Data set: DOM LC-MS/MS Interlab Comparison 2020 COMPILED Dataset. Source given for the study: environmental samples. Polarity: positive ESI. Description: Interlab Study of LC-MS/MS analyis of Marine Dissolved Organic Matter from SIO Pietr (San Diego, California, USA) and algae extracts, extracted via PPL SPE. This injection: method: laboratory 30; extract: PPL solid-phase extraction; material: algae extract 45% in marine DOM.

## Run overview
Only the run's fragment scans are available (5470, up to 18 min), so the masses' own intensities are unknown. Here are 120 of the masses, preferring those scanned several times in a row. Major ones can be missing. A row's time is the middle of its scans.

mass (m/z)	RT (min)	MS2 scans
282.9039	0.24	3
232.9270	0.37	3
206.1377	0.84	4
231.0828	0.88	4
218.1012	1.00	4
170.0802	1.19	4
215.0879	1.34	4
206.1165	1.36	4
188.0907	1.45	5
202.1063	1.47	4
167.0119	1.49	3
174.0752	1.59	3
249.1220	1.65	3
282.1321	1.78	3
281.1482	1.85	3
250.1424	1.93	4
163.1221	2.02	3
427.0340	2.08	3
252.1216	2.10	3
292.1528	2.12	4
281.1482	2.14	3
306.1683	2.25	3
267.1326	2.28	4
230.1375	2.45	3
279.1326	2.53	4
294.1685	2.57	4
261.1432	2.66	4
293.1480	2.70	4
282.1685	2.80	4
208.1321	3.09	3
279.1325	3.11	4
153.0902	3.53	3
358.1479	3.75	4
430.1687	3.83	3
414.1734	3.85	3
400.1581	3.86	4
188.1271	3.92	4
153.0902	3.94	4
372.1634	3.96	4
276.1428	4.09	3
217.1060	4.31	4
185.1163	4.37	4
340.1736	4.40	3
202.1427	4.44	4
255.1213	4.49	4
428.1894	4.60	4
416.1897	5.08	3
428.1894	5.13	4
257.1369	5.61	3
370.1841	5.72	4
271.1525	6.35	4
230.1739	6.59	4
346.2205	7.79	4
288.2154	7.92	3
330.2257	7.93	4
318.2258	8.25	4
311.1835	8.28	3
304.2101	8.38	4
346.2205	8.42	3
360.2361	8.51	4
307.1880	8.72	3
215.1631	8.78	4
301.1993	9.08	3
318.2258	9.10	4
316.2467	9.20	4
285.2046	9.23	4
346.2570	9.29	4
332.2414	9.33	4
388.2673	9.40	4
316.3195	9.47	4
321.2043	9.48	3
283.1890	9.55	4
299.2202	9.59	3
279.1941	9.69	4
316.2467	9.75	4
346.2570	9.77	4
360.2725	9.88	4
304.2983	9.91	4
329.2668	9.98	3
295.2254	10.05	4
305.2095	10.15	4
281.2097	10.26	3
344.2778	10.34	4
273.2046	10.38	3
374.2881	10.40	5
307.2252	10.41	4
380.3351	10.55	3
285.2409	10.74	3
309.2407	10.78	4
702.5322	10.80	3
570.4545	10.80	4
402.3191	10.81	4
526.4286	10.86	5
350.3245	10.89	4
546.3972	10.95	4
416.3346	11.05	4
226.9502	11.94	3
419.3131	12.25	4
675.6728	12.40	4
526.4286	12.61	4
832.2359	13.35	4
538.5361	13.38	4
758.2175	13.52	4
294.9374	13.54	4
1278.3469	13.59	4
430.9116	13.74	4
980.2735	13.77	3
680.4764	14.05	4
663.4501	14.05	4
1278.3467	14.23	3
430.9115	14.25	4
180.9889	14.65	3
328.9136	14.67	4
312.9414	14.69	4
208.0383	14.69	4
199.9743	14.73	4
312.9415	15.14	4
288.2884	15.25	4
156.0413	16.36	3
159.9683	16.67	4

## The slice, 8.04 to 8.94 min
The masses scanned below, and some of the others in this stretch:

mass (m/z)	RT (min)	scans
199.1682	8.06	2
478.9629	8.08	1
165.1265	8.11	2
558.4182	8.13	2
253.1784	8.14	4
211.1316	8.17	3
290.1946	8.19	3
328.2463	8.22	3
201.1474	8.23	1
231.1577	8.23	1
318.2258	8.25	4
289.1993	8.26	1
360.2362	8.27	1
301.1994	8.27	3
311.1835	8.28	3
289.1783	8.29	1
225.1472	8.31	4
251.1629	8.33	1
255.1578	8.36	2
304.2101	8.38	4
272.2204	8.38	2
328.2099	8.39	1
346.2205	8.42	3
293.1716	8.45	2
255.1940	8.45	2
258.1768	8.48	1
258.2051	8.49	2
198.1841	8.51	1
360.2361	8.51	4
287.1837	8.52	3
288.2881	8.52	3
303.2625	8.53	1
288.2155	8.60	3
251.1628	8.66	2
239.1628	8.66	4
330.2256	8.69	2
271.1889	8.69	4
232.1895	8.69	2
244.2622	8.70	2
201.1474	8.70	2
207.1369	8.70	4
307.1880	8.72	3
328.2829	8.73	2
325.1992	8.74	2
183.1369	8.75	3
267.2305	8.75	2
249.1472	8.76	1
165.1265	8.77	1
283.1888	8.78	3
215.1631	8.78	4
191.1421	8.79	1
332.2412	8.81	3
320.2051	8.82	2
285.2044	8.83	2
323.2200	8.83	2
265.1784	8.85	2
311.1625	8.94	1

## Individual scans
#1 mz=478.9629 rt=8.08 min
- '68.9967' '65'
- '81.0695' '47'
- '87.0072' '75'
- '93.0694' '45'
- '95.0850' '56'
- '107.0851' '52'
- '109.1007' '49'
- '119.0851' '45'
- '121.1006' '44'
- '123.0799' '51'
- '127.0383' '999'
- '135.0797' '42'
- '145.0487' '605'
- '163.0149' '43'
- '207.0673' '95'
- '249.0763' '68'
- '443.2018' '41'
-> Fragments with one fitting formula: 145.0487 C6H9O4+, 127.0383 C6H7O3+, 123.0799 C8H11O+, 107.0851 C8H11+, 95.0850 C7H11+, 87.0072 C3H3O3+. Formula: undetermined. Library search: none.

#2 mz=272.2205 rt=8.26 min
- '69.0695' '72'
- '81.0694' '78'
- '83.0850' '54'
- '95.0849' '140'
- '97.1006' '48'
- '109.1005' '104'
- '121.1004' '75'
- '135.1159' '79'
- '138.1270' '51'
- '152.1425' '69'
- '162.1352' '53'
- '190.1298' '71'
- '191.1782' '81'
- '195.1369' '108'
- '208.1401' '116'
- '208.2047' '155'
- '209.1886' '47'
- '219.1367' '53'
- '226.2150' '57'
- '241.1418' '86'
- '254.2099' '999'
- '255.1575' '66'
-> Likely formula C15H29NO3 ([M+H]+, ion C15H30NO3+). (p = 0.87).
Peak formulas, by exact mass:
69.0695: C5H9+
81.0694: C6H9+
83.0850: C6H11+
95.0849: C7H11+
97.1006: C7H13+
109.1005: C8H13+
121.1004: C9H13+
135.1159: C10H15+
138.1270: C9H16N+
152.1425: C10H18N+
191.1782: C14H23+
195.1369: C12H19O2+
208.2047: C14H26N+ (CH2O2 + H2O lost)
209.1886: C14H25O+ (CH5NO2 lost)
226.2150: C14H28NO+ (CH2O2 lost)
254.2099: C15H28NO2+ (H2O lost)

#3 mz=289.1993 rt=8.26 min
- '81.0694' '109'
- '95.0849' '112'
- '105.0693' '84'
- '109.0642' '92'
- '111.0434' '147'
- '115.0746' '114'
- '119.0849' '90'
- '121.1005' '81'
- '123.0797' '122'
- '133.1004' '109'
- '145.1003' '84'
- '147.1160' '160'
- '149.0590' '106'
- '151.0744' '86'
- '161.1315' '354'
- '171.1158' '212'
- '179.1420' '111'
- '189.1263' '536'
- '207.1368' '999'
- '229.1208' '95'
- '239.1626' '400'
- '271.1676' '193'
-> Likely formula C15H28O5 ([M+H]+, ion C15H29O5+). (p = 0.98).
Peak formulas, by exact mass:
81.0694: C6H9+
95.0849: C7H11+
105.0693: C8H9+
109.0642: C7H9O+
111.0434: C6H7O2+
115.0746: C6H11O2+
119.0849: C9H11+
121.1005: C9H13+
123.0797: C8H11O+
133.1004: C10H13+
145.1003: C11H13+
147.1160: C11H15+
149.0590: C9H9O2+
151.0744: C9H11O2+
161.1315: C12H17+
171.1158: C13H15+
179.1420: C12H19O+
189.1263: C13H17O+
207.1368: C13H19O2+
239.1626: C14H23O3+

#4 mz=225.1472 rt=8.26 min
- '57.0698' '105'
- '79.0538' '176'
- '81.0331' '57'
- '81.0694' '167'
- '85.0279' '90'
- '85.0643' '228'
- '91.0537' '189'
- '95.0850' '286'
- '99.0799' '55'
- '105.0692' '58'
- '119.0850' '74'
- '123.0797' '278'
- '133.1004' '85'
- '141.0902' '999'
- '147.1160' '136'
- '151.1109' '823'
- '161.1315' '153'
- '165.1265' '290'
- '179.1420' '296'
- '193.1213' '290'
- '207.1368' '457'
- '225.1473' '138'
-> Composition C13H21O3+; not identified further. (p = 1.00).
Peak formulas, by exact mass:
57.0698: C4H9+
79.0538: C6H7+
81.0331: C5H5O+
81.0694: C6H9+
85.0279: C4H5O2+
85.0643: C5H9O+
91.0537: C7H7+
95.0850: C7H11+
99.0799: C6H11O+
105.0692: C8H9+
119.0850: C9H11+
123.0797: C8H11O+
133.1004: C10H13+ (C3H8O3 lost)
141.0902: C8H13O2+ (C5H8O lost)
147.1160: C11H15+ (C2H6O3 lost)
151.1109: C10H15O+ (C3H6O2 lost)
161.1315: C12H17+ (CH2O2 + H2O lost)
165.1265: C11H17O+ (C2H4O2 lost)
179.1420: C12H19O+ (CH2O2 lost)
193.1213: C12H17O2+ (CH4O lost)
207.1368: C13H19O2+ (H2O lost)
225.1473: C13H21O3+ precursor

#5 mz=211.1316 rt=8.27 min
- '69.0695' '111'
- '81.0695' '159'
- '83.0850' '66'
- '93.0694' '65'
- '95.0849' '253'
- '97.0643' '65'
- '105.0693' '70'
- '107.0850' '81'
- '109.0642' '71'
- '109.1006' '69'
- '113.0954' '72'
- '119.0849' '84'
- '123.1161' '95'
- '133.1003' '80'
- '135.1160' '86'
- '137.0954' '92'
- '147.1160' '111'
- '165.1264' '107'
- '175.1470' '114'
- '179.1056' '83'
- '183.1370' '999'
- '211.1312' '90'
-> Composition C12H19O3+; not identified further. (p = 1.00).
Peak formulas, by exact mass:
69.0695: C5H9+
81.0695: C6H9+
83.0850: C6H11+
93.0694: C7H9+
95.0849: C7H11+
97.0643: C6H9O+
105.0693: C8H9+
107.0850: C8H11+
109.0642: C7H9O+
109.1006: C8H13+
113.0954: C7H13O+ (C5H6O2 lost)
119.0849: C9H11+ (C3H8O3 lost)
123.1161: C9H15+ (C3H4O3 lost)
133.1003: C10H13+ (C2H6O3 lost)
135.1160: C10H15+ (C2H4O3 lost)
137.0954: C9H13O+ (C3H6O2 lost)
147.1160: C11H15+ (CH2O2 + H2O lost)
165.1264: C11H17O+ (CH2O2 lost)
179.1056: C11H15O2+ (CH4O lost)
183.1370: C11H19O2+ (CO lost)
211.1312: C12H19O3+ precursor

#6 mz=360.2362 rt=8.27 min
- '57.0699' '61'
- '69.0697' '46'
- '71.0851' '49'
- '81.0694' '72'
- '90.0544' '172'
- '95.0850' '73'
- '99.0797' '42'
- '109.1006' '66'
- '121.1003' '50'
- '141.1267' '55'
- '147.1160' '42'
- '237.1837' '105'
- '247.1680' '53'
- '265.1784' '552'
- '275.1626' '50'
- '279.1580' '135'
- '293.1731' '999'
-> Composition C18H34NO6+; not identified further. (p = 1.00).
Peak formulas, by exact mass:
57.0699: C4H9+
69.0697: C5H9+
71.0851: C5H11+
81.0694: C6H9+
95.0850: C7H11+
99.0797: C6H11O+
109.1006: C8H13+
121.1003: C9H13+
141.1267: C9H17O+
147.1160: C11H15+
237.1837: C15H25O2+
247.1680: C16H23O2+
265.1784: C16H25O3+
275.1626: C17H23O3+
279.1580: C16H23O4+
293.1731: C17H25O4+

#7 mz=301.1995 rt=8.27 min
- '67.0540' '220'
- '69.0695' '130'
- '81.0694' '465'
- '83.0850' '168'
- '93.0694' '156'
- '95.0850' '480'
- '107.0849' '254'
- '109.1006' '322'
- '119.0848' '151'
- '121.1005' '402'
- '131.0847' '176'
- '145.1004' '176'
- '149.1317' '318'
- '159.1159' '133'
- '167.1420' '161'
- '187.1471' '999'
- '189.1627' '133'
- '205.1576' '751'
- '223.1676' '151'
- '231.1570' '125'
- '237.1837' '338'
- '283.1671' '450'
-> Likely formula C16H28O5 ([M+H]+, ion C16H29O5+). (p = 0.96).
Peak formulas, by exact mass:
67.0540: C5H7+
69.0695: C5H9+
81.0694: C6H9+
83.0850: C6H11+
93.0694: C7H9+
95.0850: C7H11+
107.0849: C8H11+
109.1006: C8H13+
119.0848: C9H11+
121.1005: C9H13+
131.0847: C10H11+
145.1004: C11H13+
149.1317: C11H17+
159.1159: C12H15+
167.1420: C11H19O+
187.1471: C14H19+
189.1627: C14H21+
205.1576: C14H21O+
223.1676: C14H23O2+ (C2H6O3 lost)
231.1570: C12H23O4+ (C4H6O lost)
237.1837: C15H25O2+ (CH2O2 + H2O lost)

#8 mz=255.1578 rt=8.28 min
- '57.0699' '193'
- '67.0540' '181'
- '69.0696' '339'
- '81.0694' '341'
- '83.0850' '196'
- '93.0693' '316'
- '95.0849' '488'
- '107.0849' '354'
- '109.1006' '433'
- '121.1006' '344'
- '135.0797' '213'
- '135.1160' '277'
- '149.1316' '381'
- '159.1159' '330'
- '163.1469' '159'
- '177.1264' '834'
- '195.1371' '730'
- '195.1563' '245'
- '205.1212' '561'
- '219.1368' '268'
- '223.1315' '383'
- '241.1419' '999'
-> Composition C14H23O4+; not identified further. (p = 1.00).
Peak formulas, by exact mass:
57.0699: C4H9+
67.0540: C5H7+
69.0696: C5H9+
81.0694: C6H9+
83.0850: C6H11+
93.0693: C7H9+
95.0849: C7H11+
107.0849: C8H11+
109.1006: C8H13+
121.1006: C9H13+
135.0797: C9H11O+
135.1160: C10H15+
149.1316: C11H17+
159.1159: C12H15+
163.1469: C12H19+ (C2H4O4 lost)
177.1264: C12H17O+ (C2H6O3 lost)
195.1371: C12H19O2+ (C2H4O2 lost)
205.1212: C13H17O2+
219.1368: C14H19O2+ (2 H2O lost)
223.1315: C13H19O3+ (CH4O lost)
241.1419: C13H21O4+ (CH2 lost)

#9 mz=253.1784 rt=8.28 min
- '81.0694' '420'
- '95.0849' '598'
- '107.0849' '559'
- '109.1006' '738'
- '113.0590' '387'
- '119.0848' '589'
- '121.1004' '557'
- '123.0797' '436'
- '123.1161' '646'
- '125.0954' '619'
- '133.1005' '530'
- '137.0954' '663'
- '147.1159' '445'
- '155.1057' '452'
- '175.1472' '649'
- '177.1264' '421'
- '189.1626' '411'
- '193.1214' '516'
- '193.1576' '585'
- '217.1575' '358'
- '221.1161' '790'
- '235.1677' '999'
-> Composition C15H25O3+; not identified further. (p = 1.00).
Peak formulas, by exact mass:
81.0694: C6H9+
95.0849: C7H11+
107.0849: C8H11+
109.1006: C8H13+
113.0590: C6H9O2+
119.0848: C9H11+
121.1004: C9H13+
123.0797: C8H11O+
123.1161: C9H15+
125.0954: C8H13O+
133.1005: C10H13+
137.0954: C9H13O+
147.1159: C11H15+
155.1057: C9H15O2+ (C6H10O lost)
175.1472: C13H19+ (C2H6O3 lost)
177.1264: C12H17O+ (C3H8O2 lost)
189.1626: C14H21+ (CH2O2 + H2O lost)
193.1214: C12H17O2+ (C3H8O lost)
193.1576: C13H21O+ (C2H4O2 lost)
217.1575: C15H21O+ (2 H2O lost)
235.1677: C15H23O2+ (H2O lost)

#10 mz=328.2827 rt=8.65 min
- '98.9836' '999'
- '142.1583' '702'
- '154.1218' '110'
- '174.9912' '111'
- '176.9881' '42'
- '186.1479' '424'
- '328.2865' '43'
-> Composition C19H38NO3+; not identified further. This scan alone may not settle the call. (p = 0.97).
Peak formulas, by exact mass:
142.1583: C9H20N+
154.1218: C9H16NO+
186.1479: C10H20NO2+
328.2865: C19H38NO3+ precursor

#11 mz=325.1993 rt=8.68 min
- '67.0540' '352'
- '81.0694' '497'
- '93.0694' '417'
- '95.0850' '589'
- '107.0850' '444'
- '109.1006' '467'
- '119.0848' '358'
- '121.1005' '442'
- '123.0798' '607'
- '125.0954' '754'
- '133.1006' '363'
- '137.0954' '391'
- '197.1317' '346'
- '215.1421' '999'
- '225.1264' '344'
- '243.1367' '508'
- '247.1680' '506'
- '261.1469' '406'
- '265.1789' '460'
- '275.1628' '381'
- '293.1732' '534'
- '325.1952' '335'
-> Likely formula C18H28O5 ([M+H]+, ion C18H29O5+). (p = 0.83).
Peak formulas, by exact mass:
67.0540: C5H7+
81.0694: C6H9+
93.0694: C7H9+
95.0850: C7H11+
107.0850: C8H11+
109.1006: C8H13+
119.0848: C9H11+
121.1005: C9H13+
123.0798: C8H11O+
125.0954: C8H13O+
133.1006: C10H13+
137.0954: C9H13O+
197.1317: C15H17+
215.1421: C15H19O+
225.1264: C16H17O+
243.1367: C16H19O2+
247.1680: C16H23O2+ (C2H6O3 lost)
261.1469: C16H21O3+
265.1789: C16H25O3+ (C2H4O2 lost)
275.1628: C17H23O3+
293.1732: C17H25O4+ (CH4O lost)

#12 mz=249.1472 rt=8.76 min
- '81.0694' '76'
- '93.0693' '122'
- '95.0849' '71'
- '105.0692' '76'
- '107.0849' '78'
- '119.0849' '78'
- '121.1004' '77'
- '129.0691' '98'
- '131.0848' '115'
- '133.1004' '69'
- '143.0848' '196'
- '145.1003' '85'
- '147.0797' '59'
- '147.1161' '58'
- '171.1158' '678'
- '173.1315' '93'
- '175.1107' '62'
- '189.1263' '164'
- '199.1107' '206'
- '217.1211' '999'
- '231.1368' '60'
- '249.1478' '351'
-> Composition C15H21O3+; not identified further. (p = 1.00).
Peak formulas, by exact mass:
81.0694: C6H9+
93.0693: C7H9+
95.0849: C7H11+
105.0692: C8H9+
107.0849: C8H11+
119.0849: C9H11+
121.1004: C9H13+
129.0691: C10H9+
131.0848: C10H11+
133.1004: C10H13+
143.0848: C11H11+
145.1003: C11H13+
147.0797: C10H11O+
147.1161: C11H15+
171.1158: C13H15+ (C2H6O3 lost)
173.1315: C13H17+ (C2H4O3 lost)
175.1107: C12H15O+ (C3H6O2 lost)
189.1263: C13H17O+ (C2H4O2 lost)
199.1107: C14H15O+
217.1211: C14H17O2+ (CH4O lost)
231.1368: C15H19O2+ (H2O lost)
249.1478: C15H21O3+ precursor

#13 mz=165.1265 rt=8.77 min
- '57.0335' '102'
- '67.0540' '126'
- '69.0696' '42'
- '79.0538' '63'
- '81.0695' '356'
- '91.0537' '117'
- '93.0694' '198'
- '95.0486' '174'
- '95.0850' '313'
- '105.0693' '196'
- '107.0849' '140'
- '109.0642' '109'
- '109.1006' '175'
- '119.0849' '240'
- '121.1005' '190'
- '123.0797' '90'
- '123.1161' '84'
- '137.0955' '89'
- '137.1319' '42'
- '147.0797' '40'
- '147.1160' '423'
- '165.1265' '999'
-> Composition C11H17O+; not identified further. Possibly formed in the source. (p = 1.00).
Peak formulas, by exact mass:
57.0335: C3H5O+
67.0540: C5H7+ (C6H10O lost)
69.0696: C5H9+ (C6H8O lost)
79.0538: C6H7+ (C5H10O lost)
81.0695: C6H9+ (C5H8O lost)
91.0537: C7H7+ (C4H10O lost)
93.0694: C7H9+ (C4H8O lost)
95.0486: C6H7O+ (C5H10 lost)
95.0850: C7H11+ (C4H6O lost)
105.0693: C8H9+ (C3H8O lost)
107.0849: C8H11+ (C3H6O lost)
109.0642: C7H9O+ (C4H8 lost)
109.1006: C8H13+ (C3H4O lost)
119.0849: C9H11+ (C2H6O lost)
121.1005: C9H13+ (C2H4O lost)
123.0797: C8H11O+ (C3H6 lost)
123.1161: C9H15+ (C2H2O lost)
137.0955: C9H13O+ (C2H4 lost)
137.1319: C10H17+ (CO lost)
147.1160: C11H15+ (H2O lost)
165.1265: C11H17O+ precursor

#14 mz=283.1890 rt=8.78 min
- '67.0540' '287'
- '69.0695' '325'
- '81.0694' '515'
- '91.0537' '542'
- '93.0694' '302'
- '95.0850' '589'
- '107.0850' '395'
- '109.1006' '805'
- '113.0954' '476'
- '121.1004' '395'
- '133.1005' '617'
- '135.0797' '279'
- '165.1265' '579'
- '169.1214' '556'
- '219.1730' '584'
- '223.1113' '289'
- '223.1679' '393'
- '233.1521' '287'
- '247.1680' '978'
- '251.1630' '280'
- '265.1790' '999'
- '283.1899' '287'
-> Likely formula C16H26O4 ([M+H]+, ion C16H27O4+). (p = 0.82).
Peak formulas, by exact mass:
67.0540: C5H7+
69.0695: C5H9+
81.0694: C6H9+
91.0537: C7H7+
93.0694: C7H9+
95.0850: C7H11+
107.0850: C8H11+
109.1006: C8H13+
113.0954: C7H13O+
121.1004: C9H13+
133.1005: C10H13+
135.0797: C9H11O+
165.1265: C11H17O+
169.1214: C10H17O2+
219.1730: C15H23O+ (CH2O2 + H2O lost)
223.1679: C14H23O2+ (C2H4O2 lost)
233.1521: C15H21O2+
247.1680: C16H23O2+ (2 H2O lost)
251.1630: C15H23O3+ (CH4O lost)
265.1790: C16H25O3+ (H2O lost)
283.1899: C16H27O4+ precursor

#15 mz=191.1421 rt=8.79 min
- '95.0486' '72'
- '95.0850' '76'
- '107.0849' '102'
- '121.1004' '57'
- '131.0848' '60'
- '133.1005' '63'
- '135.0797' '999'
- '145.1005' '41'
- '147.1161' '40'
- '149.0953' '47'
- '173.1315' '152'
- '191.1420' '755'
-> Composition C13H19O+; not identified further. (p = 1.00).
Peak formulas, by exact mass:
95.0486: C6H7O+ (C7H12 lost)
95.0850: C7H11+ (C6H8O lost)
107.0849: C8H11+ (C5H8O lost)
121.1004: C9H13+ (C4H6O lost)
131.0848: C10H11+ (C3H8O lost)
133.1005: C10H13+ (C3H6O lost)
135.0797: C9H11O+ (C4H8 lost)
145.1005: C11H13+ (C2H6O lost)
147.1161: C11H15+ (C2H4O lost)
149.0953: C10H13O+ (C3H6 lost)
173.1315: C13H17+ (H2O lost)
191.1420: C13H19O+ precursor

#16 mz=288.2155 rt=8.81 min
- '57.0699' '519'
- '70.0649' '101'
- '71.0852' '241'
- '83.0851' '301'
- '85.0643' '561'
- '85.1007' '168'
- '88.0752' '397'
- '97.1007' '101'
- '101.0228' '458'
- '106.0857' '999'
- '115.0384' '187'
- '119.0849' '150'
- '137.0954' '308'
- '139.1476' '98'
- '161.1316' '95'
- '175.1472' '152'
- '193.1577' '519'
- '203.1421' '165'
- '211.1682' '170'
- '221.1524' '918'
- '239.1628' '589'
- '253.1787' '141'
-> Composition C15H30NO4+; not identified further. (p = 1.00).
Peak formulas, by exact mass:
57.0699: C4H9+
71.0852: C5H11+
83.0851: C6H11+
85.0643: C5H9O+
85.1007: C6H13+
97.1007: C7H13+
101.0228: C4H5O3+
115.0384: C5H7O3+
119.0849: C9H11+
137.0954: C9H13O+
139.1476: C10H19+
161.1316: C12H17+
175.1472: C13H19+
193.1577: C13H21O+
203.1421: C14H19O+
211.1682: C13H23O2+ (C2H7NO2 lost)
221.1524: C14H21O2+
239.1628: C14H23O3+
253.1787: C15H25O3+ (H2O + NH3 lost)

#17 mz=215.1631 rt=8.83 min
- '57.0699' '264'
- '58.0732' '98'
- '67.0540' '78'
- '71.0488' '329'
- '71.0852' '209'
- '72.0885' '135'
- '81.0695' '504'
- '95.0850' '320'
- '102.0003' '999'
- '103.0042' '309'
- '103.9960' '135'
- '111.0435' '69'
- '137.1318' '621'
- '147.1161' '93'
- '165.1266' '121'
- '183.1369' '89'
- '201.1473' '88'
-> Likely formula C12H22O3 ([M+H]+, ion C12H23O3+). (p = 0.96).
Peak formulas, by exact mass:
57.0699: C4H9+
67.0540: C5H7+
71.0488: C4H7O+
71.0852: C5H11+
81.0695: C6H9+
95.0850: C7H11+
111.0435: C6H7O2+
137.1318: C10H17+ (C2H6O3 lost)
147.1161: C11H15+
165.1266: C11H17O+
183.1369: C11H19O2+ (CH4O lost)
201.1473: C11H21O3+ (CH2 lost)

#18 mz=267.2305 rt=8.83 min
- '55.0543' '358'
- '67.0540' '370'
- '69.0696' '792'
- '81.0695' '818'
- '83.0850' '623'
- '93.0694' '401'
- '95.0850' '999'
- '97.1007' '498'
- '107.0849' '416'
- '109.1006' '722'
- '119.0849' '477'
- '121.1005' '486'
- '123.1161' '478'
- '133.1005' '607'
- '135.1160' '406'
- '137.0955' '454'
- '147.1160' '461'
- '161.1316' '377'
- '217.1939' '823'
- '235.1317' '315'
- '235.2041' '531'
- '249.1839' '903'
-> Composition C17H31O2+; not identified further. (p = 1.00).
Peak formulas, by exact mass:
55.0543: C4H7+
67.0540: C5H7+
69.0696: C5H9+
81.0695: C6H9+
83.0850: C6H11+
93.0694: C7H9+
95.0850: C7H11+
97.1007: C7H13+
107.0849: C8H11+
109.1006: C8H13+
119.0849: C9H11+
121.1005: C9H13+
123.1161: C9H15+
133.1005: C10H13+
135.1160: C10H15+
137.0955: C9H13O+
217.1939: C16H25+
235.2041: C16H27O+ (CH4O lost)

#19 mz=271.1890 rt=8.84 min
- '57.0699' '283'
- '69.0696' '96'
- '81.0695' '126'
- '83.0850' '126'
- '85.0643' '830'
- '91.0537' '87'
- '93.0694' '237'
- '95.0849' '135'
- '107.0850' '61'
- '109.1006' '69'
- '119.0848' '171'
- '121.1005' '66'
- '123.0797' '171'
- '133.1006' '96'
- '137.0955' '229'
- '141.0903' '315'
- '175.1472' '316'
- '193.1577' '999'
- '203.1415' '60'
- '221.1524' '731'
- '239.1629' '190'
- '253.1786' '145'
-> Likely formula C15H26O4 ([M+H]+, ion C15H27O4+). (p = 0.97).
Peak formulas, by exact mass:
57.0699: C4H9+
69.0696: C5H9+
81.0695: C6H9+
83.0850: C6H11+
85.0643: C5H9O+
91.0537: C7H7+
93.0694: C7H9+
95.0849: C7H11+
107.0850: C8H11+
109.1006: C8H13+
119.0848: C9H11+
121.1005: C9H13+
123.0797: C8H11O+
133.1006: C10H13+
137.0955: C9H13O+
141.0903: C8H13O2+
175.1472: C13H19+
193.1577: C13H21O+ (C2H6O3 lost)
203.1415: C14H19O+
221.1524: C14H21O2+
239.1629: C14H23O3+ (CH4O lost)
253.1786: C15H25O3+ (H2O lost)

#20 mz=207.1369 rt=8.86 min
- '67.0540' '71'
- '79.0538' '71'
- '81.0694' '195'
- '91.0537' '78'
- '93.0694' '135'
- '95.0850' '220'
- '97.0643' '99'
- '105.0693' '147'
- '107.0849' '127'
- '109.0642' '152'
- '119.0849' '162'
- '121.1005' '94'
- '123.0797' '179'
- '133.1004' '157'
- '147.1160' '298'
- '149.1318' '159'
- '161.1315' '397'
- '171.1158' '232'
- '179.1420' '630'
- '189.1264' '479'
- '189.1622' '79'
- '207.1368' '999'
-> Composition C13H19O2+; not identified further. (p = 1.00).
Peak formulas, by exact mass:
67.0540: C5H7+
79.0538: C6H7+
81.0694: C6H9+
91.0537: C7H7+
93.0694: C7H9+
95.0850: C7H11+
97.0643: C6H9O+
105.0693: C8H9+
107.0849: C8H11+
109.0642: C7H9O+ (C6H10O lost)
119.0849: C9H11+ (C4H8O2 lost)
121.1005: C9H13+ (C4H6O2 lost)
123.0797: C8H11O+ (C5H8O lost)
133.1004: C10H13+ (C3H6O2 lost)
147.1160: C11H15+ (C2H4O2 lost)
149.1318: C11H17+ (C2H2O2 lost)
161.1315: C12H17+ (CH2O2 lost)
171.1158: C13H15+ (2 H2O lost)
179.1420: C12H19O+ (CO lost)
189.1264: C13H17O+ (H2O lost)
207.1368: C13H19O2+ precursor

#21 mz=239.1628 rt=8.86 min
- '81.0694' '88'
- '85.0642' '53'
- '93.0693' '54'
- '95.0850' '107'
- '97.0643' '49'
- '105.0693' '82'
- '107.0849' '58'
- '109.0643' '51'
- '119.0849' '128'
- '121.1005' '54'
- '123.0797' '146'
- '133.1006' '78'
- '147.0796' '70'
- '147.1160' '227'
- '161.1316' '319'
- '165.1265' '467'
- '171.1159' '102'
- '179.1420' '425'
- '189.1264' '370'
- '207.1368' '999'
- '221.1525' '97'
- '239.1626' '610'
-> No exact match. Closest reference: Methyl jasmonate, CCC=CCC1C(=O)CCC1CC(=O)OC ([M+H]+ 225.1485), shifted by +14.0157 (+CH2). Formula C14H22O3, [M+H]+. Probably one more CH2 (methylated form or homolog); the site is not known. Treat the relationship as a lead only.
Peak formulas, by exact mass:
81.0694: C6H9+
85.0642: C5H9O+
93.0693: C7H9+
95.0850: C7H11+
97.0643: C6H9O+
105.0693: C8H9+
107.0849: C8H11+
109.0643: C7H9O+
119.0849: C9H11+
121.1005: C9H13+
123.0797: C8H11O+
133.1006: C10H13+
147.1160: C11H15+ (C3H8O3 lost)
161.1316: C12H17+ (C2H6O3 lost)
165.1265: C11H17O+ (C3H6O2 lost)
179.1420: C12H19O+ (C2H4O2 lost)
189.1264: C13H17O+
207.1368: C13H19O2+ (CH4O lost)
221.1525: C14H21O2+ (H2O lost)
239.1626: C14H23O3+ precursor

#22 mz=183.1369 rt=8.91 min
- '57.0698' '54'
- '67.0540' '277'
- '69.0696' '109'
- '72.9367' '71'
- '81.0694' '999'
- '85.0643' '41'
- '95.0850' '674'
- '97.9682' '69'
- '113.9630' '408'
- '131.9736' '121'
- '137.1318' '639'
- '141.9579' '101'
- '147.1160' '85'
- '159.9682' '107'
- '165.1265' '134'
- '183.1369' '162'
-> Composition C11H19O2+; not identified further. (p = 1.00).
Peak formulas, by exact mass:
57.0698: C4H9+
67.0540: C5H7+
69.0696: C5H9+
81.0694: C6H9+
85.0643: C5H9O+ (C6H10O lost)
95.0850: C7H11+ (C4H8O2 lost)
137.1318: C10H17+ (CH2O2 lost)
147.1160: C11H15+ (2 H2O lost)
165.1265: C11H17O+ (H2O lost)
183.1369: C11H19O2+ precursor

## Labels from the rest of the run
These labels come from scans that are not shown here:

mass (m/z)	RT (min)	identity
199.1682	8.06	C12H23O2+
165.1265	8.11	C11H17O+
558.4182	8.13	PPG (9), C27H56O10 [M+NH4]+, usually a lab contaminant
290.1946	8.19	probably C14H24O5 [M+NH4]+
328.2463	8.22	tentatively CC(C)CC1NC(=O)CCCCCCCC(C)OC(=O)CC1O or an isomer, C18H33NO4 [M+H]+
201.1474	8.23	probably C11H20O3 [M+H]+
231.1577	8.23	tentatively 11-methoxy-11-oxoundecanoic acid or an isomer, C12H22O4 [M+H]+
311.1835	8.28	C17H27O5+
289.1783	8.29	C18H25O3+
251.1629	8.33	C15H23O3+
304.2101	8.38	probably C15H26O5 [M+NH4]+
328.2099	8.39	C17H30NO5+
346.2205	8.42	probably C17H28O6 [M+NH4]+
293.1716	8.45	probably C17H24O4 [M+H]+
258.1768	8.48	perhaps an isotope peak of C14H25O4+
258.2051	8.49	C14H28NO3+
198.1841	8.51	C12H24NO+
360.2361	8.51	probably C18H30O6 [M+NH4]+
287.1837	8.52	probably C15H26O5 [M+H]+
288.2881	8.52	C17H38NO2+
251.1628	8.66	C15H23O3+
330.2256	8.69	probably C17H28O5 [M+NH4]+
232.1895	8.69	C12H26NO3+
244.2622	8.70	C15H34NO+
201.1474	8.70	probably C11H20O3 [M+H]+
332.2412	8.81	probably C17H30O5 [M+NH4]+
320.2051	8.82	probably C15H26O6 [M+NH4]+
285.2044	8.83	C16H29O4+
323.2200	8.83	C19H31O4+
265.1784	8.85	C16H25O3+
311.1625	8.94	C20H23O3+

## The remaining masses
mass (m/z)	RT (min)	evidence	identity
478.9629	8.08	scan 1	unknown
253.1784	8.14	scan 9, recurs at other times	C15H25O3+ (perhaps background, or a peak's tail)
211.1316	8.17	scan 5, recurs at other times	C12H19O3+ (perhaps background, or a peak's tail)
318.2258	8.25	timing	probably [M+NH4]+ of the molecule that gives 301.1994 (C16H28O5)
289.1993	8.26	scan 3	probably C15H28O5 [M+H]+
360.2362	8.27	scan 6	C18H34NO6+
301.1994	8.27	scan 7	probably C16H28O5 [M+H]+
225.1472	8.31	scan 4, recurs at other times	C13H21O3+ (perhaps background, or a peak's tail)
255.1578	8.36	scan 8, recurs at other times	C14H23O4+ (perhaps background, or a peak's tail)
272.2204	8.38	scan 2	probably C15H29NO3 [M+H]+
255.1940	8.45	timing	probably [M+H-NH3]+ of the molecule that gives 272.2204 (C15H29NO3)
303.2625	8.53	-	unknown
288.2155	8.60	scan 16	C15H30NO4+
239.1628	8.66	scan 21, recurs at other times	probably C14H22O3 [M+H]+ (perhaps background, or a peak's tail)
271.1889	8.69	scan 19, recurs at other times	probably C15H26O4 [M+H]+ (perhaps background, or a peak's tail)
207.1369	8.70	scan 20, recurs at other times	C13H19O2+ (perhaps background, or a peak's tail)
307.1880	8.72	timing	probably [M+H-H2O]+ of the molecule that gives 325.1992 (C18H28O5)
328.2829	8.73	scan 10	probably C19H38NO3+
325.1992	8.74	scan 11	probably C18H28O5 [M+H]+
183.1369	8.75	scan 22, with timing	probably [M+H-H2O]+ of the molecule that gives 201.1474 (C11H20O3)
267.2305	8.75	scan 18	C17H31O2+
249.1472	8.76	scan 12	C15H21O3+
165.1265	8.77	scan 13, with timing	probably [M+H-2H2O]+ of the molecule that gives 201.1474 (C11H20O3)
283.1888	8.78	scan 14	probably C16H26O4 [M+H]+
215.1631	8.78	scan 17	probably C12H22O3 [M+H]+
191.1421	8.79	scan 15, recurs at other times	C13H19O+ (perhaps background, or a peak's tail)

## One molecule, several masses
- At 8.27 min, 2 masses probably come from one molecule, C16H28O5: 301.1994 [M+H]+ and 318.2258 [M+NH4]+.
- At 8.38 min, 2 masses probably come from one molecule, C15H29NO3: 272.2204 [M+H]+ and 255.1940 [M+H-NH3]+.
- At 8.70 min, 3 masses probably come from one molecule, C11H20O3: 201.1474 [M+H]+, 183.1369 [M+H-H2O]+ and 165.1265 [M+H-2H2O]+.
- At 8.74 min, 2 masses probably come from one molecule, C18H28O5: 325.1992 [M+H]+ and 307.1880 [M+H-H2O]+.